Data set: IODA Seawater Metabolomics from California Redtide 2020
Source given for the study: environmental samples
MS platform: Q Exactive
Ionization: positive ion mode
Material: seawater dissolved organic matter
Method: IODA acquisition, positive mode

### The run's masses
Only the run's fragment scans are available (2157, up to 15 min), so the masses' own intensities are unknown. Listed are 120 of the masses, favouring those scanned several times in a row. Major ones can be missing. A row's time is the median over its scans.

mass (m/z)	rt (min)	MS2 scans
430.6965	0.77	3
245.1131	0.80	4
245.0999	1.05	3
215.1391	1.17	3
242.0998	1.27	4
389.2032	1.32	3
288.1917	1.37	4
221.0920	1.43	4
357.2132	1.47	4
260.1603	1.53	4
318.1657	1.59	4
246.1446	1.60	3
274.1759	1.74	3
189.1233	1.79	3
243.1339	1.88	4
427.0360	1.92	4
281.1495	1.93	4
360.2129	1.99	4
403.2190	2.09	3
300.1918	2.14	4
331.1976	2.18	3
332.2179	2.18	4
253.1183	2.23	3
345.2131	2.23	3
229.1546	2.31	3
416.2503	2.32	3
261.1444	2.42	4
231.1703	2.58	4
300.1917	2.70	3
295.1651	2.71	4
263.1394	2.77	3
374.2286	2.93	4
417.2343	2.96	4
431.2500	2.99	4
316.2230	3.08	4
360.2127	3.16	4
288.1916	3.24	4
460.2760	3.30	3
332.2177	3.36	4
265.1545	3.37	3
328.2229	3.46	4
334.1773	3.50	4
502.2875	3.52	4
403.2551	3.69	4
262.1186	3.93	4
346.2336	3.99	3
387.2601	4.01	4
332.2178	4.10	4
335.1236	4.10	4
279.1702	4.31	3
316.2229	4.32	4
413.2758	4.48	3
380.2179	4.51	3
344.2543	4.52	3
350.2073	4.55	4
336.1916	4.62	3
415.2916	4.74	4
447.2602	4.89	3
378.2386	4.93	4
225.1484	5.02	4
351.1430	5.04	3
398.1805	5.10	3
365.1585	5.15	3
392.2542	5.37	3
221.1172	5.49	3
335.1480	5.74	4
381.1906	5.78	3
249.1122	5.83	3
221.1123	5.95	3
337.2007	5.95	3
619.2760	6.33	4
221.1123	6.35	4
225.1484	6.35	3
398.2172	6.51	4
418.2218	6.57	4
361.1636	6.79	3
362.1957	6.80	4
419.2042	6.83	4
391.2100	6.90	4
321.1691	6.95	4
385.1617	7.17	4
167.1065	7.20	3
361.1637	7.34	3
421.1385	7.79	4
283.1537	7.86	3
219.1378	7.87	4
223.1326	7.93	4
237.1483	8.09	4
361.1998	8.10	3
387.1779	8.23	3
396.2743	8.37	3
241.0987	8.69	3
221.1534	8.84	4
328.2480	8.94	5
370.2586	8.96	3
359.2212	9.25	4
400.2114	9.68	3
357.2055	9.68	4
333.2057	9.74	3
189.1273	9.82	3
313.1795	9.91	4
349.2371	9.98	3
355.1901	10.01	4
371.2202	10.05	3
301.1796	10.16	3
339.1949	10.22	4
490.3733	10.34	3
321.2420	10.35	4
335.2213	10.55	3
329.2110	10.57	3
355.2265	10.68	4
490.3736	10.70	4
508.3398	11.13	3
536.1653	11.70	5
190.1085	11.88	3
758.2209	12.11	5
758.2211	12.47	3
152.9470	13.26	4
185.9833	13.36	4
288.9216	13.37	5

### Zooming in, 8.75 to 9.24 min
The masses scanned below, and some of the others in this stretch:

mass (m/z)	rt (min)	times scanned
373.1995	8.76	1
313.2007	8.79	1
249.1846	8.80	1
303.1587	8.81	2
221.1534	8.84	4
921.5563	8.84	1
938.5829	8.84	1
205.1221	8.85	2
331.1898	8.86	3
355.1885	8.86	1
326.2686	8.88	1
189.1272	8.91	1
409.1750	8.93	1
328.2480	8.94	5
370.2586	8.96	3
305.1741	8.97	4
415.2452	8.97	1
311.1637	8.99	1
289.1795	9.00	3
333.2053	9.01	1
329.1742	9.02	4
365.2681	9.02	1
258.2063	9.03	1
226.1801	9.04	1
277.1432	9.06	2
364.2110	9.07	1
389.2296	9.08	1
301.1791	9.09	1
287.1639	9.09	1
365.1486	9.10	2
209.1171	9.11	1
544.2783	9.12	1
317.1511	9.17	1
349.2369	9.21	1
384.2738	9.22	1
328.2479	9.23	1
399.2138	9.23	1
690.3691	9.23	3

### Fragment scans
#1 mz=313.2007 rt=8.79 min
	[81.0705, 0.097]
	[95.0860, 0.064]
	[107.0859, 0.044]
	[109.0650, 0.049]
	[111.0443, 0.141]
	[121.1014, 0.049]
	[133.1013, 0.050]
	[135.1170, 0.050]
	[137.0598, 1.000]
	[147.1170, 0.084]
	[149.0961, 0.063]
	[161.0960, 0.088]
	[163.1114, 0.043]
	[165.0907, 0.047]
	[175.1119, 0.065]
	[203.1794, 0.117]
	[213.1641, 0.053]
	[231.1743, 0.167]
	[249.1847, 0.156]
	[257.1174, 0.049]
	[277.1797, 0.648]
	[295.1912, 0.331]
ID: Ion formula C17H29O5+; adduct and structure open.

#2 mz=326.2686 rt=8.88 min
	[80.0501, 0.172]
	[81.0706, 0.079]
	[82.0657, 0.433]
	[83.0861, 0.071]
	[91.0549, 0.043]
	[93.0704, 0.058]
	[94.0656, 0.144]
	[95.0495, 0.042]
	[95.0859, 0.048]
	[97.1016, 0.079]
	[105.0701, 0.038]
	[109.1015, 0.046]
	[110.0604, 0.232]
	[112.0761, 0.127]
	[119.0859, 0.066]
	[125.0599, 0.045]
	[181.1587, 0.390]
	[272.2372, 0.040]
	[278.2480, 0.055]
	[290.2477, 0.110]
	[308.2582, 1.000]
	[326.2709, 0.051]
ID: Ion formula C19H36NO3+; adduct and structure open.

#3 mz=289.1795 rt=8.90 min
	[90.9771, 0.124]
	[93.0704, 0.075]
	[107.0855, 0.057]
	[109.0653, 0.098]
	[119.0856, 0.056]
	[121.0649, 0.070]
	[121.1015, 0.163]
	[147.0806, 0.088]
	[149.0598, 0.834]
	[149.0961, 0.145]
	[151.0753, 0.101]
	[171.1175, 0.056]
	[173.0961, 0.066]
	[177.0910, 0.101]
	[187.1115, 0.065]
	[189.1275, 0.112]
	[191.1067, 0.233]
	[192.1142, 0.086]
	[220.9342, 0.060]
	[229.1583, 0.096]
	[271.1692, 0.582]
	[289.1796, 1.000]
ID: Ion formula C18H25O3+; adduct and structure open.

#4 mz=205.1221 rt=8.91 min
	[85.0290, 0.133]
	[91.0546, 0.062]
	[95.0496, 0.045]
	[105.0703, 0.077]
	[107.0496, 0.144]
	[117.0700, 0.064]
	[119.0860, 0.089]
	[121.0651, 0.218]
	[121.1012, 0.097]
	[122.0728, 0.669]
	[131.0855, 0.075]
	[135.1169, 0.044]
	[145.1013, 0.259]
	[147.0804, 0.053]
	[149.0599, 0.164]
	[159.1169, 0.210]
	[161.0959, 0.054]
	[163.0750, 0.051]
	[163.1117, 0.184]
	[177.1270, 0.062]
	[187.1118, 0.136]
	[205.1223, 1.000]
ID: Ion formula C13H17O2+; adduct and structure open.

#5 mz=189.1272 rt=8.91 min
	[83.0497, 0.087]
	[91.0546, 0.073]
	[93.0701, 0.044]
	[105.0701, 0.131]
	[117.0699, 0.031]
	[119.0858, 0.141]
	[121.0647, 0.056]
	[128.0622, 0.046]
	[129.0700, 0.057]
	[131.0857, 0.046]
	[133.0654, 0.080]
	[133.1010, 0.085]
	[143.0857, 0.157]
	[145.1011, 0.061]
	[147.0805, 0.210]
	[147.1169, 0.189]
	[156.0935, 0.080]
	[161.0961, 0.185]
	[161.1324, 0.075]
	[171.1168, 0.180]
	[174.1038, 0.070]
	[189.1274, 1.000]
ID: Ion formula C13H17O+; adduct and structure open.

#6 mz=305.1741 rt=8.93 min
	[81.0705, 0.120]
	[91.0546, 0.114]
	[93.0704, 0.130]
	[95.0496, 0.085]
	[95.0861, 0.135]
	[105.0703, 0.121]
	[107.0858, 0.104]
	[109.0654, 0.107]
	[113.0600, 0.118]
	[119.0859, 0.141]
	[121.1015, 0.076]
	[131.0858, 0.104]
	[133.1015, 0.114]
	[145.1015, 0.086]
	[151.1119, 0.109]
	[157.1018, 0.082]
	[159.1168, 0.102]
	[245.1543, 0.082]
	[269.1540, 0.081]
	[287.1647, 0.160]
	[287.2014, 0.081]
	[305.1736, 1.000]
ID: Ion formula C18H25O4+; adduct and structure open.

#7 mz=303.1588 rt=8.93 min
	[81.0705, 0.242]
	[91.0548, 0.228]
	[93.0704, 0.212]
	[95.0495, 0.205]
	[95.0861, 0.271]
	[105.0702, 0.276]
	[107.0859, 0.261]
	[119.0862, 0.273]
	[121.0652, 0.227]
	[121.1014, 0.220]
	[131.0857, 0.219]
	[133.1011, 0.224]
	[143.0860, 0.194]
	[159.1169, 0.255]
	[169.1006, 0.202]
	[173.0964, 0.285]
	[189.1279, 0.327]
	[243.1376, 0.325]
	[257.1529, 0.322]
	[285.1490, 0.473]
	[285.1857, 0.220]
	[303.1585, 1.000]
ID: Ion formula C18H23O4+; adduct and structure open.

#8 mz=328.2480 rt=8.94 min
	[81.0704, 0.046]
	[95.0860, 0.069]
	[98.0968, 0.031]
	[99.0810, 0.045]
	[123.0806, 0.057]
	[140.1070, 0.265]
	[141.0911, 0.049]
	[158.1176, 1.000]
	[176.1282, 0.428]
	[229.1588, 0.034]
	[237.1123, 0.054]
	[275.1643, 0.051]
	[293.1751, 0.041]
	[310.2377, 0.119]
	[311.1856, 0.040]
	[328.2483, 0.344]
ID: Level 3: C18H33NO4 | [M+H]+ | CC(C)CC1NC(=O)CCCCCCCC(C)OC(=O)CC1O or isomer

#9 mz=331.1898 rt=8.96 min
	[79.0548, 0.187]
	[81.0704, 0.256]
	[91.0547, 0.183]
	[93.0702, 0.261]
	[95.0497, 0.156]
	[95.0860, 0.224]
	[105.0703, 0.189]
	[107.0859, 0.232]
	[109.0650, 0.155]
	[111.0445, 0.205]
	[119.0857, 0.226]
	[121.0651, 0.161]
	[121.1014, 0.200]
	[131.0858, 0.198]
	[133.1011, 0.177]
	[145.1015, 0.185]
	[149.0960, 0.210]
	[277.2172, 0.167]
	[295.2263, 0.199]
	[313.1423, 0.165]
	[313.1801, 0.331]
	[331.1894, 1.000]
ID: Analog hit: 4-Androsten-11beta-ol-3,17-dione | CC12CC(O)C3C(CCC4=CC(=O)CCC43C)C1CCC2=O | [M+H]+ | delta +27.9949 | +CO. Likely C20H26O4, observed as [M+H]+. The scaffold is a hypothesis.

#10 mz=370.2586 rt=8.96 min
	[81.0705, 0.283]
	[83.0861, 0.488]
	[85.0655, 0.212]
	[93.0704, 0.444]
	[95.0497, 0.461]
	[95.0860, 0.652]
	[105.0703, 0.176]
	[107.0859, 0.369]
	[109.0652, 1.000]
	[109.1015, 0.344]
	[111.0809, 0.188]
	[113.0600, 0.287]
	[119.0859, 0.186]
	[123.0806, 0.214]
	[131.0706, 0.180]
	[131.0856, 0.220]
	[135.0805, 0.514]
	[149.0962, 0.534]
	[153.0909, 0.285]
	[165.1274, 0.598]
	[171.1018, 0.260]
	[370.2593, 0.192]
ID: Likely formula C20H32O5 ([M+NH4]+, ion C20H36NO5+).

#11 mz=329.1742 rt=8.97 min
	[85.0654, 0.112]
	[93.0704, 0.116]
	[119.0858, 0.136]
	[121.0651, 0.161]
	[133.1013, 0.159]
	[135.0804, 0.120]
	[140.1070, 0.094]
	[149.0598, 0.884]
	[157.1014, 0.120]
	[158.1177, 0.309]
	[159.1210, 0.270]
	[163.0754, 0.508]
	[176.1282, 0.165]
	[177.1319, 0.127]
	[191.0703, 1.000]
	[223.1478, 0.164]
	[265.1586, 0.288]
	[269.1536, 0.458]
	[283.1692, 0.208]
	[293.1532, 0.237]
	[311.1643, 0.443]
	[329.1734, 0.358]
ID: Ion formula C20H25O4+; adduct and structure open.
Possible structures for C20H24O4 [M+H]+ (probability):
Crocetin, CC(C=CC=C(C)C(=O)O)=CC=CC=C(C)C=CC=C(C)C(=O)O, p=0.24
not listed, p=0.76

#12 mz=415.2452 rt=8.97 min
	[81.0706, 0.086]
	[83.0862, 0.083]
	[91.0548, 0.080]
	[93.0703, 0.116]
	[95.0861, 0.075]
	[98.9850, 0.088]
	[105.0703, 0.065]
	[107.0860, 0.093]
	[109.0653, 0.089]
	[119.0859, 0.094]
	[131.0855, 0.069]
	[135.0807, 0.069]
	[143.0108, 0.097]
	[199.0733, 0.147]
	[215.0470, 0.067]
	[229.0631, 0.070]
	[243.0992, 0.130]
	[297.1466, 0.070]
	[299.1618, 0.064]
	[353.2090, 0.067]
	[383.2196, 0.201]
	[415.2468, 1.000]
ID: Precursor loses CH4O to 383.2196. Likely formula C23H36O5 ([M+Na]+, ion C23H36NaO5+).

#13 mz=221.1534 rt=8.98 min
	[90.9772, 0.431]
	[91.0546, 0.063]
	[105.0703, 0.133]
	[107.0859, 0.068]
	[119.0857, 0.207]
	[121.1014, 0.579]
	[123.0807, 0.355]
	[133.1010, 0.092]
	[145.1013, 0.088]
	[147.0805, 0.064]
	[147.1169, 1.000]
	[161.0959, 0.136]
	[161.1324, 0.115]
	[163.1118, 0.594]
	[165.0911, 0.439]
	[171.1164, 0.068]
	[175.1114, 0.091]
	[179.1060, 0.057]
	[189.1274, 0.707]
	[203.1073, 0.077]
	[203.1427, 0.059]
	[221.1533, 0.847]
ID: Ion formula C14H21O2+; adduct and structure open.

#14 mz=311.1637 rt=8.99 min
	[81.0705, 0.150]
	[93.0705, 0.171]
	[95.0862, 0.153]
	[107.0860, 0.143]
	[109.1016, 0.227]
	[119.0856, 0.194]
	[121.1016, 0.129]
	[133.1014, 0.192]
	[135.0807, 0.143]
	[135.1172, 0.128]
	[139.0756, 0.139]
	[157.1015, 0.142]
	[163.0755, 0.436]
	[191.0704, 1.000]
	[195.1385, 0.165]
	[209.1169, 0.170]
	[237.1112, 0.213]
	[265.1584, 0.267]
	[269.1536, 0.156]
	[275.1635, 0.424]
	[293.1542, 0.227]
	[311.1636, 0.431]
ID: Ion formula C20H23O3+; adduct and structure open.
Possible structures for C20H24O4 [M+H-H2O]+ (probability):
Crocetin, CC(C=CC=C(C)C(=O)O)=CC=CC=C(C)C=CC=C(C)C(=O)O, p=0.17
not listed, p=0.83

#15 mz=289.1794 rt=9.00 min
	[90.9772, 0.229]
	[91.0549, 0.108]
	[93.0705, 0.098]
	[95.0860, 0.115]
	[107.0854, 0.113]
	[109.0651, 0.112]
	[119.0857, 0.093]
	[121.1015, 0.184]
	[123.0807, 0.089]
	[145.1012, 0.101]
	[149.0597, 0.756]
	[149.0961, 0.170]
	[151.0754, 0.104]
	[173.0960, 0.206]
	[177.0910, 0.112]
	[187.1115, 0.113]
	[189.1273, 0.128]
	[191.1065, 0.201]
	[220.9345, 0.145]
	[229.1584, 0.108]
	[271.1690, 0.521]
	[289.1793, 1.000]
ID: Precursor loses H2O to 271.1690, C2H4O2 to 229.1584. Likely formula C18H24O3 ([M+H]+, ion C18H25O3+).

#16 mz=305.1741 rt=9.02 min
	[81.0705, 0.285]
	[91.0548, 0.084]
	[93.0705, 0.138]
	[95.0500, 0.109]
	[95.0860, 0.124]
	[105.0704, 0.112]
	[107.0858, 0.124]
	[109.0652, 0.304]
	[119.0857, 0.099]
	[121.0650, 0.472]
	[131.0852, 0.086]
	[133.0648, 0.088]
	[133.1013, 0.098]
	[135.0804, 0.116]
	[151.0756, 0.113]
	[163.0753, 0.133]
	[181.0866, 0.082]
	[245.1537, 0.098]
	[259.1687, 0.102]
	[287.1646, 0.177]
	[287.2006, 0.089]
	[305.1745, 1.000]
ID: Ion formula C18H25O4+; adduct and structure open.

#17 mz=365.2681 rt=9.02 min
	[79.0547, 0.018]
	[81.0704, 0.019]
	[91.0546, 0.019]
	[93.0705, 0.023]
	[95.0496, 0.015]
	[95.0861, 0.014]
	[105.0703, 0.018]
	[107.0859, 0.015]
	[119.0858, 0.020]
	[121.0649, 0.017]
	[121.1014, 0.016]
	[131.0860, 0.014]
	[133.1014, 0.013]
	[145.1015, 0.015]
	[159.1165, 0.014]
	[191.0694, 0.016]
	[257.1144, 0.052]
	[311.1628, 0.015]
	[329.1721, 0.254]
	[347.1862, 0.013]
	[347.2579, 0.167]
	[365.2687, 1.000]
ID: Precursor loses H2O to 347.2579. Ion formula C22H37O4+; adduct and structure open.

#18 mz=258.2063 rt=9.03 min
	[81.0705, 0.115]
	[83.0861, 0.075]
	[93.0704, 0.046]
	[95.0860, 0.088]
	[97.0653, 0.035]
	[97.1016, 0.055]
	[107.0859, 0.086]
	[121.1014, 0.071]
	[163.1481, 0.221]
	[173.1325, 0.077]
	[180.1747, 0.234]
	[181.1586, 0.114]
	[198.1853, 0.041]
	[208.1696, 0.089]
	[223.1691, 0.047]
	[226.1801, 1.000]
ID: Ion formula C14H28NO3+; adduct and structure open. Class: Fatty Acyls.

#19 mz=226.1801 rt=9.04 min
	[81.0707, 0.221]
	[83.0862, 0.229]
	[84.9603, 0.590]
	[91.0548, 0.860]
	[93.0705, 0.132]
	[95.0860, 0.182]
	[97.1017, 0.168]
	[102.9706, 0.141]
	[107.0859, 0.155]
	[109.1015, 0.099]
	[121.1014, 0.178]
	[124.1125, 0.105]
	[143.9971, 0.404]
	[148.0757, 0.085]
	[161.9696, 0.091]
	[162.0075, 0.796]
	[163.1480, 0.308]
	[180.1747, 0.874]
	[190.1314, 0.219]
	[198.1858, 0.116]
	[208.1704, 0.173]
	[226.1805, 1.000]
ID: Ion formula C13H24NO2+; adduct and structure open.
Possible structures (probability):
13-amino-13-oxotridecanoic acid, NC(=O)CCCCCCCCCCCC(=O)O as [M+H-H2O]+ (in silico), p=0.07
12-cyanododecanoic acid, N#CCCCCCCCCCCCC(=O)O as [M+H]+, p=0.04
not listed, p=0.89

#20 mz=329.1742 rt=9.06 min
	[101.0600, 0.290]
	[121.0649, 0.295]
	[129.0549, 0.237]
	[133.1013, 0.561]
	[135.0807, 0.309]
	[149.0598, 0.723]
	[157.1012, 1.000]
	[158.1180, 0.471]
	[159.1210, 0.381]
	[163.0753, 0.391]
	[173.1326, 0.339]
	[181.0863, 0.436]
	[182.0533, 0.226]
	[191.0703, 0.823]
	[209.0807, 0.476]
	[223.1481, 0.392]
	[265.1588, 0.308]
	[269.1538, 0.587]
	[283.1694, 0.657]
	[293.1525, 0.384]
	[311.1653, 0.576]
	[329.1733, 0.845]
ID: Ion formula C20H25O4+; adduct and structure open.
Possible structures for C20H24O4 [M+H]+ (probability):
Crocetin, CC(C=CC=C(C)C(=O)O)=CC=CC=C(C)C=CC=C(C)C(=O)O, p=0.24
not listed, p=0.76

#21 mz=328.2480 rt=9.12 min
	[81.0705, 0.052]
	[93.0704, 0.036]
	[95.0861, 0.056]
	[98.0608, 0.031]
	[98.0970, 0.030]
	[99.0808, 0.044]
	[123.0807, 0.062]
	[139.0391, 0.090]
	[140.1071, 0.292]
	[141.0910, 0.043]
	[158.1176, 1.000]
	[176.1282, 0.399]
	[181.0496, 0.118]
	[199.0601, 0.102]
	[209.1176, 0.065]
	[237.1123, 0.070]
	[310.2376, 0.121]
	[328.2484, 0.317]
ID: Level 3: C18H33NO4 | [M+H]+ | CC(C)CC1NC(=O)CCCCCCCC(C)OC(=O)CC1O or isomer

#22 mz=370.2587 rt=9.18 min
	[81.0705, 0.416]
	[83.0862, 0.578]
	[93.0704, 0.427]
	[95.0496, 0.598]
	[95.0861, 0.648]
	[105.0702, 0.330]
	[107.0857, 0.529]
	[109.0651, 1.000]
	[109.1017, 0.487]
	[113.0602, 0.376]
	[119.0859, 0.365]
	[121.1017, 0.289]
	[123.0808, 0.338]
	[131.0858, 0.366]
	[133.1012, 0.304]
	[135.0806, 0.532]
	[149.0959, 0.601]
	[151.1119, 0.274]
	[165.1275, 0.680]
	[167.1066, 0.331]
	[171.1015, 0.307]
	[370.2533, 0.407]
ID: Ion formula C20H36NO5+; adduct and structure open.

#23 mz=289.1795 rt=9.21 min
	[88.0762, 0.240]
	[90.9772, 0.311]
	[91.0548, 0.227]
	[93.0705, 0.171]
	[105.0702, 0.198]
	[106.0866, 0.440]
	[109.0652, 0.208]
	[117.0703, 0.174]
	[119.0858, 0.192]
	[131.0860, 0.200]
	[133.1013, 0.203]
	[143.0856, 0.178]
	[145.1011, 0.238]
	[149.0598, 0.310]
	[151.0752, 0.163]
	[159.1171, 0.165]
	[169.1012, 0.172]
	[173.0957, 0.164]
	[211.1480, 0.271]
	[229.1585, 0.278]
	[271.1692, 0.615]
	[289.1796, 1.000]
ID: Ion formula C18H25O3+; adduct and structure open.

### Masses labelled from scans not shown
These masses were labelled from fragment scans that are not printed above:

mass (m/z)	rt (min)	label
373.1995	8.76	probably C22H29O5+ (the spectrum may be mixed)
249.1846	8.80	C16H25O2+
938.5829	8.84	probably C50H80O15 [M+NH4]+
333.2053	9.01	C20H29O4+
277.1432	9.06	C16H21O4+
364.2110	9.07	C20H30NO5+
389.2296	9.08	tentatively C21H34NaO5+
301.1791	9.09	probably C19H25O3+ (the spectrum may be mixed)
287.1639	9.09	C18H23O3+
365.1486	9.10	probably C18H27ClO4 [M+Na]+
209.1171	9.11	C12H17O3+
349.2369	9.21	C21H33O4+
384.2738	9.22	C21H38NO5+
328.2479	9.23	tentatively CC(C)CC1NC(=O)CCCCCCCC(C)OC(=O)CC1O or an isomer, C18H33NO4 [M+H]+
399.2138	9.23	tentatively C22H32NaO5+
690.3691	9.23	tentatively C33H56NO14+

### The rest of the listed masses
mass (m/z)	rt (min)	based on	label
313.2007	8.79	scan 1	C17H29O5+
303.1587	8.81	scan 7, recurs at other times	C18H23O4+ (perhaps background, or a peak's tail)
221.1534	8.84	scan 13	C14H21O2+
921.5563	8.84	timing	probably [M+H]+ of the molecule that gives 938.5829 (C50H80O15)
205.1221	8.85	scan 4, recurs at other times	C13H17O2+ (perhaps background, or a peak's tail)
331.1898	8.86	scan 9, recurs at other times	probably C20H26O4 [M+H]+ (perhaps background, or a peak's tail)
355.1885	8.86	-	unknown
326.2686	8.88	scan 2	C19H36NO3+
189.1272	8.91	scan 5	C13H17O+
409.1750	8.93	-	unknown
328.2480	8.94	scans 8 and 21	tentatively CC(C)CC1NC(=O)CCCCCCCC(C)OC(=O)CC1O or an isomer, C18H33NO4 [M+H]+
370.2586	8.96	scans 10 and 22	probably C20H32O5 [M+NH4]+
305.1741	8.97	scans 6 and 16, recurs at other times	C18H25O4+ (perhaps background, or a peak's tail)
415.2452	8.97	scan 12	probably C23H36O5 [M+Na]+
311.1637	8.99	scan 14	C20H23O3+
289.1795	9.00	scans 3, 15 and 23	probably C18H24O3 [M+H]+
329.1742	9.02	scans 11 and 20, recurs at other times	C20H25O4+ (perhaps background, or a peak's tail)
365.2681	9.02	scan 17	probably C22H37O4+
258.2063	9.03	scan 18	C14H28NO3+
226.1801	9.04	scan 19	C13H24NO2+
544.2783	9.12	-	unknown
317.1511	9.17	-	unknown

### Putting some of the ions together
- At 8.84 min, 2 masses probably come from one molecule, C50H80O15: 938.5829 [M+NH4]+ and 921.5563 [M+H]+.